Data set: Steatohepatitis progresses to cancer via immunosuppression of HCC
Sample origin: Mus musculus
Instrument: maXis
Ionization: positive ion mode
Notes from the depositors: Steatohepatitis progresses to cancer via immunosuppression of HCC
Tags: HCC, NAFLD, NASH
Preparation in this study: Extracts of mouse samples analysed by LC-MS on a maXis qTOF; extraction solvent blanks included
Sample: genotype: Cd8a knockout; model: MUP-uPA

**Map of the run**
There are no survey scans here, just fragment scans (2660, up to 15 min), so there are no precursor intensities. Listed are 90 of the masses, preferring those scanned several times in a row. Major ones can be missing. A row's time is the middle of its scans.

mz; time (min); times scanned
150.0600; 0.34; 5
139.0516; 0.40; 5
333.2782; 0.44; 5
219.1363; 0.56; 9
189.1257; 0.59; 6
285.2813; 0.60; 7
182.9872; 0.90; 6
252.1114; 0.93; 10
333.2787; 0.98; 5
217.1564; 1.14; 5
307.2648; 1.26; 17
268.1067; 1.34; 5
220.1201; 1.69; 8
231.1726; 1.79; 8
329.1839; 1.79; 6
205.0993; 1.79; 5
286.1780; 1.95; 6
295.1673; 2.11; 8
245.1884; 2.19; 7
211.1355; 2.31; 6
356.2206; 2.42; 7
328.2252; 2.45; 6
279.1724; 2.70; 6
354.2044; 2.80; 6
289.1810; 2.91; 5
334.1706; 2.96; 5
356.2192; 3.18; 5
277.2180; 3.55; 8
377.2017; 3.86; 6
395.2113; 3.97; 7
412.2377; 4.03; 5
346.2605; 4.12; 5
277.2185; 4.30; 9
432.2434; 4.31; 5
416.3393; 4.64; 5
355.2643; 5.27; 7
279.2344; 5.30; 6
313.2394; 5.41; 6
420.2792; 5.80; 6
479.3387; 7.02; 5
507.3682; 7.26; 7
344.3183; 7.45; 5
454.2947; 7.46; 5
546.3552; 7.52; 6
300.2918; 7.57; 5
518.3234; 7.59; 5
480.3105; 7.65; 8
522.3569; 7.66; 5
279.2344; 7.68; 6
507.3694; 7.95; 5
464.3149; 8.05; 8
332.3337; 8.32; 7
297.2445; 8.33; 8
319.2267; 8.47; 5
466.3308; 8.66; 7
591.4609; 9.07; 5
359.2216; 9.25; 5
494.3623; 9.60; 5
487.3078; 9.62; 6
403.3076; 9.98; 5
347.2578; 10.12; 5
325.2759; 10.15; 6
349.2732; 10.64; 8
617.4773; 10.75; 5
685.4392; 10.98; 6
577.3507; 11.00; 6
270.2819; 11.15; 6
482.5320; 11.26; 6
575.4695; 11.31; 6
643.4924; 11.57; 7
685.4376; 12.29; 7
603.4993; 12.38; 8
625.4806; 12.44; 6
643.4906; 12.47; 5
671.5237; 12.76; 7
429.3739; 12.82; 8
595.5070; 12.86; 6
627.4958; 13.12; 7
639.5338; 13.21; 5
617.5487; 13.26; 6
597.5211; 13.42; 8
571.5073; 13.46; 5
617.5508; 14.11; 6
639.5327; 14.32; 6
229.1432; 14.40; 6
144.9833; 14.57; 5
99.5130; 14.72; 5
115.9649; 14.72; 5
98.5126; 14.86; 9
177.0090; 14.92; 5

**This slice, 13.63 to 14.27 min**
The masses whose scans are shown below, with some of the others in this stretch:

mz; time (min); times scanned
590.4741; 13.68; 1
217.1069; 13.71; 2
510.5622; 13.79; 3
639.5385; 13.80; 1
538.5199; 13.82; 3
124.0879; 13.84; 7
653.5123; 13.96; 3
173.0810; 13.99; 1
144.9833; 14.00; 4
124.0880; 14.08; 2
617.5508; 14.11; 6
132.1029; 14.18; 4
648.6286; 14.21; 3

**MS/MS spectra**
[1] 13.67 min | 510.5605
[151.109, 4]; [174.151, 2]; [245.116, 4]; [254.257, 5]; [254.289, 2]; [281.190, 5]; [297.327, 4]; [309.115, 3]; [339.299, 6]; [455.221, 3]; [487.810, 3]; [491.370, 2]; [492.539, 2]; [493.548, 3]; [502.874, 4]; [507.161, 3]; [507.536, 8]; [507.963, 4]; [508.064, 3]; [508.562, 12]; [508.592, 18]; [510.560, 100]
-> Best ion formula, uncertain: C34H72NO+. This scan alone may not settle the call.

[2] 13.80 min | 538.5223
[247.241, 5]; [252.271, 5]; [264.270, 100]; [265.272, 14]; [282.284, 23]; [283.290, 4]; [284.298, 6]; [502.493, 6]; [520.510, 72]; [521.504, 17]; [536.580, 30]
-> Probably Cer 34:1;O2, C34H67NO3, as [M+H]+. This scan alone may not settle the call. Confidence 0.82.
Peak assignments: 247.241: C18H31+; 264.270: C18H34N+; 502.493: C34H64NO+ (2 H2O lost); 520.510: C34H66NO2+ (H2O lost)

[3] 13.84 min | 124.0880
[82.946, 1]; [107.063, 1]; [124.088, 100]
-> The ion is C6H10N3+. This scan alone may not settle the call.

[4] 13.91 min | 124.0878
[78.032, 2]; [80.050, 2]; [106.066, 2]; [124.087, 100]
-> Ion C6H10N3+, likely [M+H]+ of C6H9N3; structure open. This scan alone may not settle the call. Confidence 0.76.
Ranked candidates for C6H9N3 [M+H]+: 4-methylpyridine-2,3-diamine, Cc1ccnc(N)c1N, p=8%; 3,5-Dimethylpyrazin-2-amine, Cc1cnc(N)c(C)n1, p=8%; CC1=NC(=N)C(C)C=N1 (in silico), p=3%; other, p=81%
Peak assignments: 78.032: C5H4N+ (CH6N2 lost); 80.050: C5H6N+ (CH4N2 lost); 124.087: C6H10N3+ precursor

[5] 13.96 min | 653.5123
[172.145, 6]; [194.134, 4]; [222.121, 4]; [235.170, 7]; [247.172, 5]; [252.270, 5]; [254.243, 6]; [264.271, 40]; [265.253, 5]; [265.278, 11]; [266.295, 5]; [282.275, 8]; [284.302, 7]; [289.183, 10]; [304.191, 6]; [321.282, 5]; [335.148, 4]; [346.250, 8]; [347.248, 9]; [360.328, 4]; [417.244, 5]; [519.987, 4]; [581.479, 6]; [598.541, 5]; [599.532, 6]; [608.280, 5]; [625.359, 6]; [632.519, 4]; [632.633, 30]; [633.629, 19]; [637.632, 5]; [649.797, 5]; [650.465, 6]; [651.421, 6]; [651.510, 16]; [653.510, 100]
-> Best ion formula, uncertain: C40H70NaO5+. Another ion of the same compound would help confirm this. Much of the strong signal is not assigned to this ion.

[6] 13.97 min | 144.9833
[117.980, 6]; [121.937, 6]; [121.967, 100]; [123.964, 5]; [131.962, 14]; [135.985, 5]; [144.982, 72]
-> Reads as inorganic or metal-containing ion. This scan alone may not settle the call. Confidence 0.77.

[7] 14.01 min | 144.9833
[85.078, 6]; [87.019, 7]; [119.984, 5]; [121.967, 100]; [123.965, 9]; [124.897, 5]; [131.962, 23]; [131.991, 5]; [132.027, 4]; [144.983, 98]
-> Reads as inorganic or metal-containing ion. Confidence 0.80.

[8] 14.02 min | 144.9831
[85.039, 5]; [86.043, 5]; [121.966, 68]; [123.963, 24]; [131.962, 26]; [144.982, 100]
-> Best ion formula, uncertain: C5H2N2NaS+. This scan alone may not settle the call. Much of the strong signal is not assigned to this ion.

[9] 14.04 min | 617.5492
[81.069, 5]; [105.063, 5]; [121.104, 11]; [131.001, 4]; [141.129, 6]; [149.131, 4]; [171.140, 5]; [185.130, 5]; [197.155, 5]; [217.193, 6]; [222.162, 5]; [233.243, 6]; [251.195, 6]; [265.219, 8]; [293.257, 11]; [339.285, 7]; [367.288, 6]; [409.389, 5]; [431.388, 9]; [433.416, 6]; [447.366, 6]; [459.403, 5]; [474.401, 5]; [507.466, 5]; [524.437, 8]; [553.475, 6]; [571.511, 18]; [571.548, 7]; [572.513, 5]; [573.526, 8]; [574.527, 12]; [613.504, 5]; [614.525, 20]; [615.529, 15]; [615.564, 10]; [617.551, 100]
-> Precursor loses CH2O2 to 571.548, C2H6O to 571.511. No confident formula. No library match.

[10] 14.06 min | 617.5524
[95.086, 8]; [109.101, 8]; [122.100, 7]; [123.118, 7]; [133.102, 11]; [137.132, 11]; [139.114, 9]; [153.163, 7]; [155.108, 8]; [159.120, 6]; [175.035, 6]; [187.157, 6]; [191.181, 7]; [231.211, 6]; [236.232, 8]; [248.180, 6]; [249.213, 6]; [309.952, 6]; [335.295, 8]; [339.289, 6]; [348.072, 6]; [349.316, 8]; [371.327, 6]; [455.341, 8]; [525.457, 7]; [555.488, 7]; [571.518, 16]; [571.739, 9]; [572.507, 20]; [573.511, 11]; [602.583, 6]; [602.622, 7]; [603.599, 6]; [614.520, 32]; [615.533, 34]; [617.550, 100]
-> Small ions: 155.108 C9H15O2+, 153.163 C11H21+, 123.118 C9H15+, 95.086 C7H11+. No confident formula. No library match.

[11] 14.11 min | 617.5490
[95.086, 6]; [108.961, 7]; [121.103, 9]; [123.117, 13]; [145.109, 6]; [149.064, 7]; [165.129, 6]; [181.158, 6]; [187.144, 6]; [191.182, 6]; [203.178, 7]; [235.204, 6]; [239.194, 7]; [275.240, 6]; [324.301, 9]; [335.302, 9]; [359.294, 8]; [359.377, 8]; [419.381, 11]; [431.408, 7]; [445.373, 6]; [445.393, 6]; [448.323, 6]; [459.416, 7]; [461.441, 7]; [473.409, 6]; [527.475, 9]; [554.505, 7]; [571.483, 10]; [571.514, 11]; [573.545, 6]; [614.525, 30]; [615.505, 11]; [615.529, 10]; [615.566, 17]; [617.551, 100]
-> Best ion formula, uncertain: C40H73O4+. This spectrum alone may not be enough to confirm it.

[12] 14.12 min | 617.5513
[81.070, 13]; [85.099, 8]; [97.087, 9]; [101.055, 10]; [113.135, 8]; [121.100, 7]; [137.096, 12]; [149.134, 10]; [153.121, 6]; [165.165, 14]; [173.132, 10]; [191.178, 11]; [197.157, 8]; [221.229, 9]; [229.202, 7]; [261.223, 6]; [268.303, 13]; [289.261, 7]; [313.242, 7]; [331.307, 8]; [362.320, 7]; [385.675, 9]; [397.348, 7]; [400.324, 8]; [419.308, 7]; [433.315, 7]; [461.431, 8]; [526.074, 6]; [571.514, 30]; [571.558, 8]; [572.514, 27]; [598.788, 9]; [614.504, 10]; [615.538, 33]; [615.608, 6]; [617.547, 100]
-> Best ion formula, uncertain: C40H73O4+.

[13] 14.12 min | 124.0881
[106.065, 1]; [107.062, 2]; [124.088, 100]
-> Ion C6H10N3+, likely [M+H]+ of C6H9N3; structure open. This scan alone may not settle the call. Confidence 0.72.
Ranked candidates for C6H9N3 [M+H]+: 2-amino-4,6-dimethylpyrimidine, Cc1cc(C)nc(N)n1, p=27%; 2,5-dimethylpyrimidin-4-amine, Cc1ncc(C)c(N)n1, p=13%; other, p=60%
Peak assignments: 107.062: C6H7N2+ (NH3 lost); 124.088: C6H10N3+ precursor

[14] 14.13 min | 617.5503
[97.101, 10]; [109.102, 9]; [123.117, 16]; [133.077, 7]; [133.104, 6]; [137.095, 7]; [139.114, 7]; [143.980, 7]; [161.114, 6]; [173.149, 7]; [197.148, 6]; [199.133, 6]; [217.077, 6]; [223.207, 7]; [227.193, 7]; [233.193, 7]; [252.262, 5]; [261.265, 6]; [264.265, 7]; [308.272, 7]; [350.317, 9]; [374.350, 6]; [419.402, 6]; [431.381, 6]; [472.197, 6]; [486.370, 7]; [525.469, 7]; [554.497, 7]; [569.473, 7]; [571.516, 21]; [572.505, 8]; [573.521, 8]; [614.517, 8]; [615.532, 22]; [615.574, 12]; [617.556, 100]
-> Small ions: 109.102 C8H13+, 97.101 C7H13+. No confident formula. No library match.

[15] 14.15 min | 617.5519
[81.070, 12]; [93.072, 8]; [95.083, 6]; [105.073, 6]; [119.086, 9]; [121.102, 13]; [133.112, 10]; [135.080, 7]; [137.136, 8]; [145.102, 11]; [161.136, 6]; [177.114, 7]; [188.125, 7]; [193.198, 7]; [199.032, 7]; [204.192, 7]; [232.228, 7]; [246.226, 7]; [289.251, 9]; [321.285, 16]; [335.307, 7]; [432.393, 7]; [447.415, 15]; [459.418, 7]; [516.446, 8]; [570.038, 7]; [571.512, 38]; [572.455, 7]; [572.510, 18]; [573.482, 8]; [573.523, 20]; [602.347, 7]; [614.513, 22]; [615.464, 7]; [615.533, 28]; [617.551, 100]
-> Precursor loses C2H6O to 571.512. Small ions: 121.102 C9H13+, 119.086 C9H11+. No confident formula. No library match.

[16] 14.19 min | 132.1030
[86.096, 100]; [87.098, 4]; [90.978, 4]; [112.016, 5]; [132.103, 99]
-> [M+H]+ of C6H13NO2; a weak lead is Leucine, CC(C)CC(N)C(=O)O or something close to it. Confidence 0.63. Likely class: Carboxylic acids and derivatives.
Peak assignments: 86.096: C5H12N+ (CH2O2 lost); 132.103: C6H14NO2+ precursor

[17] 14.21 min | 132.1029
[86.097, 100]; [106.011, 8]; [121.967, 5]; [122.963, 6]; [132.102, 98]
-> Ion C6H14NO2+, likely [M+H]+ of C6H13NO2; structure open. Confidence 0.85.
Peak assignments: 86.097: C5H12N+ (CH2O2 lost); 132.102: C6H14NO2+ precursor

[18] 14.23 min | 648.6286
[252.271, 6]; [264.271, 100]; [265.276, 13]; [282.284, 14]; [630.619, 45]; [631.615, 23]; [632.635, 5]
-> Ion C42H82NO3+, likely [M+H]+ of C42H81NO3; structure open. Confidence 0.96. Likely class: Sphingolipids.
Peak assignments: 264.271: C18H34N+; 630.619: C42H80NO2+ (H2O lost)

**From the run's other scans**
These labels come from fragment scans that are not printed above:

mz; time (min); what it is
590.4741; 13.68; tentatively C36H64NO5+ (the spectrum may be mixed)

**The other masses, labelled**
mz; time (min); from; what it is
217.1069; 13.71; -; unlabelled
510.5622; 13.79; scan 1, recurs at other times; tentatively C34H72NO+ (perhaps background, or a peak's tail)
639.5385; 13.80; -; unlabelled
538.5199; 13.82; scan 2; likely Cer 34:1;O2, C34H67NO3 [M+H]+
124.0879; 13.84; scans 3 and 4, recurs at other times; probably C6H9N3 [M+H]+ (perhaps background, or a peak's tail)
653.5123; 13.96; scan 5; tentatively C40H70NaO5+ (the spectrum may be mixed)
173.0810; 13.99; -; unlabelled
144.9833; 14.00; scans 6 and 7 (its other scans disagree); probably an inorganic or metal-containing ion
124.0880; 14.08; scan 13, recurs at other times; probably C6H9N3 [M+H]+ (perhaps background, or a peak's tail)
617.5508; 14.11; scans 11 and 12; tentatively C40H73O4+
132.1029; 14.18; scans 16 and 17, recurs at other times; tentatively Leucine or an isomer, C6H13NO2 [M+H]+ (perhaps background, or a peak's tail)
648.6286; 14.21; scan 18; probably C42H81NO3 [M+H]+